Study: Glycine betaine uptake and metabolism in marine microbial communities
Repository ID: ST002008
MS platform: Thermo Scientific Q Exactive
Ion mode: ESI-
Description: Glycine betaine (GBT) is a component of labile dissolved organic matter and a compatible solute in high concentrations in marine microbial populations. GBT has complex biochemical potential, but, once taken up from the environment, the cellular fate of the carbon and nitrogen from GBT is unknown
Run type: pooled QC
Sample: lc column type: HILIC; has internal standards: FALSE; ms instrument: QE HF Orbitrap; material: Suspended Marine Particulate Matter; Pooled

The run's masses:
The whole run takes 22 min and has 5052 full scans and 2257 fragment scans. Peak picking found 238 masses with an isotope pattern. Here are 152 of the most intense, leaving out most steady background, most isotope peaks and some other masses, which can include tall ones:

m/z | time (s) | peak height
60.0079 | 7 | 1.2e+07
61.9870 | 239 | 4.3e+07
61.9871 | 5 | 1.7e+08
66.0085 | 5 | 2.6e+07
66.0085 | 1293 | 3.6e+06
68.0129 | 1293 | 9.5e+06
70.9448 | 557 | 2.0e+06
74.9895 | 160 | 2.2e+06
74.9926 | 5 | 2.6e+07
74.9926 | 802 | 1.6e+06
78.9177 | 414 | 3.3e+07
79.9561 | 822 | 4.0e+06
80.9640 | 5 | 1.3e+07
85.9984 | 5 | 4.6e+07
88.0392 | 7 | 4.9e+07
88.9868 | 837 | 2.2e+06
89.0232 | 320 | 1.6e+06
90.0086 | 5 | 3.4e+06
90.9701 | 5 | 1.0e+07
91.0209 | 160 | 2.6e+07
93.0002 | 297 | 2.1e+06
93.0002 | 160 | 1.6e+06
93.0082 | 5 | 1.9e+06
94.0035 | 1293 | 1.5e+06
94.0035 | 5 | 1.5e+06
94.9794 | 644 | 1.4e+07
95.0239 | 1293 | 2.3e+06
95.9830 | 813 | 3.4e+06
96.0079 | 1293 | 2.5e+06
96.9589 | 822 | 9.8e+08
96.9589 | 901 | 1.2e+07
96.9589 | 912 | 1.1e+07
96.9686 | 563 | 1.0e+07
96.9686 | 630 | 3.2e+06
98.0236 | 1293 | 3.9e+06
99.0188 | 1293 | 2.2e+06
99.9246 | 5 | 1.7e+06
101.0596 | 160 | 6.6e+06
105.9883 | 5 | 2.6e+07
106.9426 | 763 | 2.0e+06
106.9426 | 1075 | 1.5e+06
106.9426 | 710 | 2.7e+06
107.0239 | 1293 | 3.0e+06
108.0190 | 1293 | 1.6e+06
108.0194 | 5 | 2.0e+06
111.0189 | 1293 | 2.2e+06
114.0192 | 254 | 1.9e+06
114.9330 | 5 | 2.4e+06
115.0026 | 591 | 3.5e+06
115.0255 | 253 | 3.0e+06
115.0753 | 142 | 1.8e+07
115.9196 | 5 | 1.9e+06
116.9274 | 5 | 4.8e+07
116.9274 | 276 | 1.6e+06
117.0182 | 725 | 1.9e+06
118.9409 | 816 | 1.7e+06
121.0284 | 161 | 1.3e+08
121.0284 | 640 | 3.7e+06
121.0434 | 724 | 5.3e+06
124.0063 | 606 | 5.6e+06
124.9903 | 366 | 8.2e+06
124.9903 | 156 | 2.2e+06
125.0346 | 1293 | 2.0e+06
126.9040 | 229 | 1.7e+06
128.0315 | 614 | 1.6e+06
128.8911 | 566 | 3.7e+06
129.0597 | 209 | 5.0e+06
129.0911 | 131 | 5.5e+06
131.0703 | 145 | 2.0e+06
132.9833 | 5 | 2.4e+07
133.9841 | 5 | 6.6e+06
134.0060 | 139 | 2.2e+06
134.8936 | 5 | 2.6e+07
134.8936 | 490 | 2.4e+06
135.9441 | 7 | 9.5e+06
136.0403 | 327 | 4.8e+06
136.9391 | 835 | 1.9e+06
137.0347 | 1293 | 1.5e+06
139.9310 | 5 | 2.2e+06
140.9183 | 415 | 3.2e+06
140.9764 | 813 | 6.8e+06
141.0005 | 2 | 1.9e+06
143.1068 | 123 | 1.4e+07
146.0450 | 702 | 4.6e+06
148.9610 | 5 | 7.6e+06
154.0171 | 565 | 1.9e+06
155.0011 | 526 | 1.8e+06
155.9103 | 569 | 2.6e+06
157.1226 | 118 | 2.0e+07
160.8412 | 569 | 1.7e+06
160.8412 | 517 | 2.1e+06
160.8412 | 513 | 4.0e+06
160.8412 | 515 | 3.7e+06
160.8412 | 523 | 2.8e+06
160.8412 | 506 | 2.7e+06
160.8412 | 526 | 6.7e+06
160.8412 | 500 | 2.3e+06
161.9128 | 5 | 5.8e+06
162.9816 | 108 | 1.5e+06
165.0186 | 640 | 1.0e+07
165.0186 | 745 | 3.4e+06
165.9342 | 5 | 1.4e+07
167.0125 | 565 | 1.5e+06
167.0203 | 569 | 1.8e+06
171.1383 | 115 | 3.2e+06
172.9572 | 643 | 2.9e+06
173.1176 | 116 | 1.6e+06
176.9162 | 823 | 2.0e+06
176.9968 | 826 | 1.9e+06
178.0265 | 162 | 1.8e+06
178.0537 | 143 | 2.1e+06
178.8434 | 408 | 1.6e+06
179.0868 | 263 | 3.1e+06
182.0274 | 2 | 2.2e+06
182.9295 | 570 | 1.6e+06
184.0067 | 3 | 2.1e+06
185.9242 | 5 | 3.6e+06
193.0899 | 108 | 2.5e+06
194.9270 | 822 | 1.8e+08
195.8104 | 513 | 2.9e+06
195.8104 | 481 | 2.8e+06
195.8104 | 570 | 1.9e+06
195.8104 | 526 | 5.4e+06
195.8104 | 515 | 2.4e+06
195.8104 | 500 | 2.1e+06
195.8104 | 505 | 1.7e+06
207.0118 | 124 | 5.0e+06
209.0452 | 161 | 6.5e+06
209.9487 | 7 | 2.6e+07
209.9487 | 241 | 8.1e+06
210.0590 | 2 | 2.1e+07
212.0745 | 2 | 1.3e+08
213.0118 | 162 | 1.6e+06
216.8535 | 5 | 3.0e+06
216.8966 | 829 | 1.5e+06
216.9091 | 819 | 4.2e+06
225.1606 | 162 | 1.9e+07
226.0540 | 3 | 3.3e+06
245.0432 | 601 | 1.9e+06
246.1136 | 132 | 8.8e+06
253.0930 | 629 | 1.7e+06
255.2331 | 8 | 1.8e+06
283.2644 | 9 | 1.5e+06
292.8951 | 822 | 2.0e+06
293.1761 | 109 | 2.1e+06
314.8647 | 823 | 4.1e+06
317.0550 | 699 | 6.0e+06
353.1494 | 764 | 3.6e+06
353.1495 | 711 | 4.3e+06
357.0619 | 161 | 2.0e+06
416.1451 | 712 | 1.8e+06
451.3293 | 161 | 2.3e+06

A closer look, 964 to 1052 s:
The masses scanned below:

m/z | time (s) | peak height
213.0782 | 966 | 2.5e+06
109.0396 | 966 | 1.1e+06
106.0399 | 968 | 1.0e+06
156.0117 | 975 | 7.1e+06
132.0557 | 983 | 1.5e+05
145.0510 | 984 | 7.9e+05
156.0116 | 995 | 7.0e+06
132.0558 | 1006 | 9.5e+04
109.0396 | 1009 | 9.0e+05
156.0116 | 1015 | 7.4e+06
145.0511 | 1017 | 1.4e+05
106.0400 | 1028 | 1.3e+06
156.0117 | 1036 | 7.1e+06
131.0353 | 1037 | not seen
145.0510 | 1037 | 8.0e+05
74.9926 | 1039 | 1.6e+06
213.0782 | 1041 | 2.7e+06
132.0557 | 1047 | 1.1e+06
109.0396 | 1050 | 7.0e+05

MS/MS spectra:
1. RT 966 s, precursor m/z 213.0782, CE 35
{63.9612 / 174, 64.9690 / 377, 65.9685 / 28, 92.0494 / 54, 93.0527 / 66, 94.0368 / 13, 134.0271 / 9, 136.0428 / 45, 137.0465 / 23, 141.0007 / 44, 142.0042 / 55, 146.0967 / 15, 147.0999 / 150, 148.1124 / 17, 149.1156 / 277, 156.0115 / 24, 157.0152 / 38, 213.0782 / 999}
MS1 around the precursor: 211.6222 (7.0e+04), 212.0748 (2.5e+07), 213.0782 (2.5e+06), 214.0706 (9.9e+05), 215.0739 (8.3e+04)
Mass differences fit C4H8 to 157.0152.

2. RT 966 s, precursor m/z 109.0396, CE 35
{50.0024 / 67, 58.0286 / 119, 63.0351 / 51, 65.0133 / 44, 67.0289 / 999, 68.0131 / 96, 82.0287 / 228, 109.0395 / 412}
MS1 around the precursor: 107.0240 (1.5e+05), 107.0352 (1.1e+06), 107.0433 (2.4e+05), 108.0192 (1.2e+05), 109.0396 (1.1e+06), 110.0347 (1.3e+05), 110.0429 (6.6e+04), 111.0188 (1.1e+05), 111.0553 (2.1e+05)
Mass differences fit HCN to 82.0287, C2H2O to 67.0289.

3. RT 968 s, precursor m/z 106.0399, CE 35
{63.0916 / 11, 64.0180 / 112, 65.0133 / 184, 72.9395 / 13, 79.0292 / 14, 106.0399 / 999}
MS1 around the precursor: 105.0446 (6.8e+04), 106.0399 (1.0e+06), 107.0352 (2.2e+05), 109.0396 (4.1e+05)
Not annotated.

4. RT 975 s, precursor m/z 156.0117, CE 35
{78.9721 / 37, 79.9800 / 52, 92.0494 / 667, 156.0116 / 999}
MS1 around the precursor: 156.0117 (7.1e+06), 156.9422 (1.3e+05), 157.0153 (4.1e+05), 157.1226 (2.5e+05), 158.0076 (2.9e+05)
C6H7NO2S, seen as [M-H]-. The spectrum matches Benzenesulfonamide, N=S(=O)(O)c1ccccc1 (MSI level 2).
Peak assignments: 92.0494 = C6H6N- (O2S lost) | 156.0116 = C6H6NO2S- precursor

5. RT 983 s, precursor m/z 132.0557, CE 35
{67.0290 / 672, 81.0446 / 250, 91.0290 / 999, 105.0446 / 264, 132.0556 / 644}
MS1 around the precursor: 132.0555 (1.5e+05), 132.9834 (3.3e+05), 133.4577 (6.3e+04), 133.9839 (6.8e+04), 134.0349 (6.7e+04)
Likely formula C7H7N3 ([M-H]-, ion C7H6N3-). Confidence 0.98.
Peak assignments: 67.0290 = C3H3N2- (C4H3N lost) | 91.0290 = C5H3N2- (C2H3N lost) | 105.0446 = C6H5N2- (HCN lost) | 132.0556 = C7H6N3- precursor
Chance of each structure for C7H7N3 [M-H]-: imidazo[1,2-a]pyridin-5-amine, Nc1cccc2nccn12: 9% | 1-(1H-pyrrol-2-yl)imidazole, c1c[nH]c(-n2ccnc2)c1: 8% | 1-(1H-pyrrol-3-yl)imidazole, c1cn(-c2cc[nH]c2)cn1: 3% | other: 80%

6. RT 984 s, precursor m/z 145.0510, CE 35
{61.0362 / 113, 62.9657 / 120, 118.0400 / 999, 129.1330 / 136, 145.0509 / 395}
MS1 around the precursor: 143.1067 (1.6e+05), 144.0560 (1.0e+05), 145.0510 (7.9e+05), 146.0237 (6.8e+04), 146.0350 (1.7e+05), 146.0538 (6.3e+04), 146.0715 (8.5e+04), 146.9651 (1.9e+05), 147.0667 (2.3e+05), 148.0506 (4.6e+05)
Likely formula C7H6N4 ([M-H]-, ion C7H5N4-). Confidence 0.92.
Peak assignments: 118.0400 = C6H4N3- (HCN lost) | 145.0509 = C7H5N4- precursor

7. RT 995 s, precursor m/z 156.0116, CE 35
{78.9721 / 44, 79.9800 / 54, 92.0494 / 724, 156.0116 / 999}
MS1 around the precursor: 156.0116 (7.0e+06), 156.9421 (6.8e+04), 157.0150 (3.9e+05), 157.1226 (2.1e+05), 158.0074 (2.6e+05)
C6H6NO2S- fits the precursor's mass; [M-H]- of C6H7NO2S. Structure not assigned.
Peak assignments: 92.0494 = C6H6N- (O2S lost) | 156.0116 = C6H6NO2S- precursor

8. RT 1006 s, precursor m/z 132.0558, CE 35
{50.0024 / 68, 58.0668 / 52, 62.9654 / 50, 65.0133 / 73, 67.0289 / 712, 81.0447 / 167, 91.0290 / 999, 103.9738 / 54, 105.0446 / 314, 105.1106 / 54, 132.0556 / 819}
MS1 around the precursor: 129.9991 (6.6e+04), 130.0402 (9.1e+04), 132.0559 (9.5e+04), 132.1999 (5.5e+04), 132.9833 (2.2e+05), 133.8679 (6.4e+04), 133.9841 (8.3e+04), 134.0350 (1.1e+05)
Best ion formula, uncertain: C7H6N3-. This spectrum alone may not be enough to confirm it. Confidence 0.67.
Peak assignments: 50.0024 = C3N- (C4H6N2 lost) | 65.0133 = C3HN2- (C4H5N lost) | 67.0289 = C3H3N2- (C4H3N lost) | 91.0290 = C5H3N2- (C2H3N lost) | 105.0446 = C6H5N2- (HCN lost) | 132.0556 = C7H6N3- precursor

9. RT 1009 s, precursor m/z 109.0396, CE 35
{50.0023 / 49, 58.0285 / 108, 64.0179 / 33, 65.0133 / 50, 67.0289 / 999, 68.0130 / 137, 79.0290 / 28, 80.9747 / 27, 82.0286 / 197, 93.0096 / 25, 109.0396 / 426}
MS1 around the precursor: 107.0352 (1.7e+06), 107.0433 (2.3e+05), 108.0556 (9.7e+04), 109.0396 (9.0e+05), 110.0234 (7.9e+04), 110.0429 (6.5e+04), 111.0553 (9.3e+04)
Mass differences fit HCN to 82.0286, C2H2O to 67.0289.

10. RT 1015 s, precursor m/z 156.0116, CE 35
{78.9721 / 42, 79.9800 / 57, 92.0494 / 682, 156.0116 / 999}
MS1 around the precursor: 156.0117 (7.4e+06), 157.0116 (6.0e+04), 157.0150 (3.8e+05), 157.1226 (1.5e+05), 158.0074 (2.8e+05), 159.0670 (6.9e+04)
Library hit: Benzenesulfonamide; C6H7NO2S; [M-H]-; N=S(=O)(O)c1ccccc1.
Peak assignments: 92.0494 = C6H6N- (O2S lost) | 156.0116 = C6H6NO2S- precursor

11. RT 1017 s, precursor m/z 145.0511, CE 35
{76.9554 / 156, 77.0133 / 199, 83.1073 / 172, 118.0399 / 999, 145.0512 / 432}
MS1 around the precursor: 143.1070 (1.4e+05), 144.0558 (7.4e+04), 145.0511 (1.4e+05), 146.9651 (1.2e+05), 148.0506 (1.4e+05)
Likely formula C7H6N4 ([M-H]-, ion C7H5N4-). Confidence 0.92.
Peak assignments: 77.0133 = C4HN2- (C3H4N2 lost) | 118.0399 = C6H4N3- (HCN lost) | 145.0512 = C7H5N4- precursor

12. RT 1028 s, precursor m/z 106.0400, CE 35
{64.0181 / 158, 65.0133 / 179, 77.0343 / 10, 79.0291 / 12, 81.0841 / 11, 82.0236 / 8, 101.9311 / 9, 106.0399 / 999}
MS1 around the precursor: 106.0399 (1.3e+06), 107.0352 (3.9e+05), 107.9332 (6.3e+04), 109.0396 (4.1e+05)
No confident match or formula.

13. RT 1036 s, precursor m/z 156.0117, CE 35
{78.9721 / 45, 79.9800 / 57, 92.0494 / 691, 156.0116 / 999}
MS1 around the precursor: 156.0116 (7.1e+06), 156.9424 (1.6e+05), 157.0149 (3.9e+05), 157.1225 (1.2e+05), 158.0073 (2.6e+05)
Formula only (level 4): C6H7NO2S, [M-H]-.
Peak assignments: 92.0494 = C6H6N- (O2S lost) | 156.0116 = C6H6NO2S- precursor

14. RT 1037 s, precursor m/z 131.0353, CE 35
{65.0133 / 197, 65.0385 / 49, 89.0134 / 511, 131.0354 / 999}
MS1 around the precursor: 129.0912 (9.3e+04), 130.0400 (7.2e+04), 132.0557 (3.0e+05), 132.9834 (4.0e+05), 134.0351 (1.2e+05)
Best ion formula, uncertain: C6H3N4-. Confidence 0.54.
Peak assignments: 65.0133 = C3HN2- (C3H2N2 lost) | 131.0354 = C6H3N4- precursor

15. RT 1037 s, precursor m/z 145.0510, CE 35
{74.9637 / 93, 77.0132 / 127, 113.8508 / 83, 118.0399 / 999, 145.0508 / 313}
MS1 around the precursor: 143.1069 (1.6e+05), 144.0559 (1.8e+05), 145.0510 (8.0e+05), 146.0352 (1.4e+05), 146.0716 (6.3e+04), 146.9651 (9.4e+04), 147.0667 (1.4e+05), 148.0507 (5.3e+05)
Likely formula C7H6N4 ([M-H]-, ion C7H5N4-). Confidence 0.90.
Peak assignments: 77.0132 = C4HN2- (C3H4N2 lost) | 118.0399 = C6H4N3- (HCN lost) | 145.0508 = C7H5N4- precursor

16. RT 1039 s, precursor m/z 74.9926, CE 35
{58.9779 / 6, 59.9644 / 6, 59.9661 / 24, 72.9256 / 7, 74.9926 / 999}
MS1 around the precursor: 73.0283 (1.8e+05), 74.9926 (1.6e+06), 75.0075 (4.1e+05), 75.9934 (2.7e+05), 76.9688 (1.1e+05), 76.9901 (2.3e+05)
Likely inorganic or metal-containing ion. Confidence 0.65.

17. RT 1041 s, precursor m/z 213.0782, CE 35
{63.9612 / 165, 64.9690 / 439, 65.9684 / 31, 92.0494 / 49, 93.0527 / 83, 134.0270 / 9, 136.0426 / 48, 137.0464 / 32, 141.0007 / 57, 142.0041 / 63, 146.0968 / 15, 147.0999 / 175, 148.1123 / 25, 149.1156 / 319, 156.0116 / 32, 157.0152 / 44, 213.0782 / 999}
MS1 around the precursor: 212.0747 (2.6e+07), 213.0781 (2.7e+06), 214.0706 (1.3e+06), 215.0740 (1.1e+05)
Mass differences fit C4H8 to 157.0152.

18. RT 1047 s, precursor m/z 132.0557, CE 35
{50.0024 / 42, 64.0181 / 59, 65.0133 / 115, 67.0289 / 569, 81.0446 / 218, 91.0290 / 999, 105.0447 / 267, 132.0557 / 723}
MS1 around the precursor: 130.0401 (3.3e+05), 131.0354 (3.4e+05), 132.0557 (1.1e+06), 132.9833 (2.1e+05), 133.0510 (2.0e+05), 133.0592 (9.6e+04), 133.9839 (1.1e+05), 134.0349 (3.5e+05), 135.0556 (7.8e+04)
Level 4: C7H7N3 | [M-H]-.
Peak assignments: 50.0024 = C3N- (C4H6N2 lost) | 64.0181 = C4H2N- (C3H4N2 lost) | 65.0133 = C3HN2- (C4H5N lost) | 67.0289 = C3H3N2- (C4H3N lost) | 91.0290 = C5H3N2- (C2H3N lost) | 105.0447 = C6H5N2- (HCN lost) | 132.0557 = C7H6N3- precursor

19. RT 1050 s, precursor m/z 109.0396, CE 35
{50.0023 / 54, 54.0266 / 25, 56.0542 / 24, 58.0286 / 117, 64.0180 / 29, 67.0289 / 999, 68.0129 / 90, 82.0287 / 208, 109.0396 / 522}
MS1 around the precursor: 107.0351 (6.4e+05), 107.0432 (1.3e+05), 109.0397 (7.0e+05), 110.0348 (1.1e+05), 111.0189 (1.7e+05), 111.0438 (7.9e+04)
Mass differences fit HCN to 82.0287, C2H2O to 67.0289.

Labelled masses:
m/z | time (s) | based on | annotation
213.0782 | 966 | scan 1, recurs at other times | no label (perhaps background, or a peak's tail)
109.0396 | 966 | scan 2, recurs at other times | no label (perhaps background, or a peak's tail)
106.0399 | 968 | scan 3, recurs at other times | no label (perhaps background, or a peak's tail)
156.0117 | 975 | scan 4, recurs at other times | putatively Benzenesulfonamide, C6H7NO2S [M-H]- (perhaps background, or a peak's tail)
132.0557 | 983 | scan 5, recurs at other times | probably C7H7N3 [M-H]- (perhaps background, or a peak's tail)
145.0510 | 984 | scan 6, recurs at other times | probably C7H6N4 [M-H]- (perhaps background, or a peak's tail)
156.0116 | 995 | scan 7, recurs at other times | probably C6H7NO2S [M-H]- (perhaps background, or a peak's tail)
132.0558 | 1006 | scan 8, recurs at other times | tentatively C7H6N3- (perhaps background, or a peak's tail)
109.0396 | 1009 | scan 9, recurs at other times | no label (perhaps background, or a peak's tail)
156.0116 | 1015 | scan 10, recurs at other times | putatively Benzenesulfonamide, C6H7NO2S [M-H]- (perhaps background, or a peak's tail)
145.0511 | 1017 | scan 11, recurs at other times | probably C7H6N4 [M-H]- (perhaps background, or a peak's tail)
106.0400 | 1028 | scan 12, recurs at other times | no label (perhaps background, or a peak's tail)
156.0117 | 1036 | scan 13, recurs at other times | probably C6H7NO2S [M-H]- (perhaps background, or a peak's tail)
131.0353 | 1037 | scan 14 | tentatively C6H3N4- (not in the survey scan, so doubtful)
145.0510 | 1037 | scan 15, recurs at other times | probably C7H6N4 [M-H]- (perhaps background, or a peak's tail)
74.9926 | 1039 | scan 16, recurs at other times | probably an inorganic or metal-containing ion (perhaps background, or a peak's tail)
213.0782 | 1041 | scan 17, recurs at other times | no label (perhaps background, or a peak's tail)
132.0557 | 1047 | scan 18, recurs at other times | probably C7H7N3 [M-H]- (perhaps background, or a peak's tail)
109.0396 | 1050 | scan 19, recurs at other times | no label (perhaps background, or a peak's tail)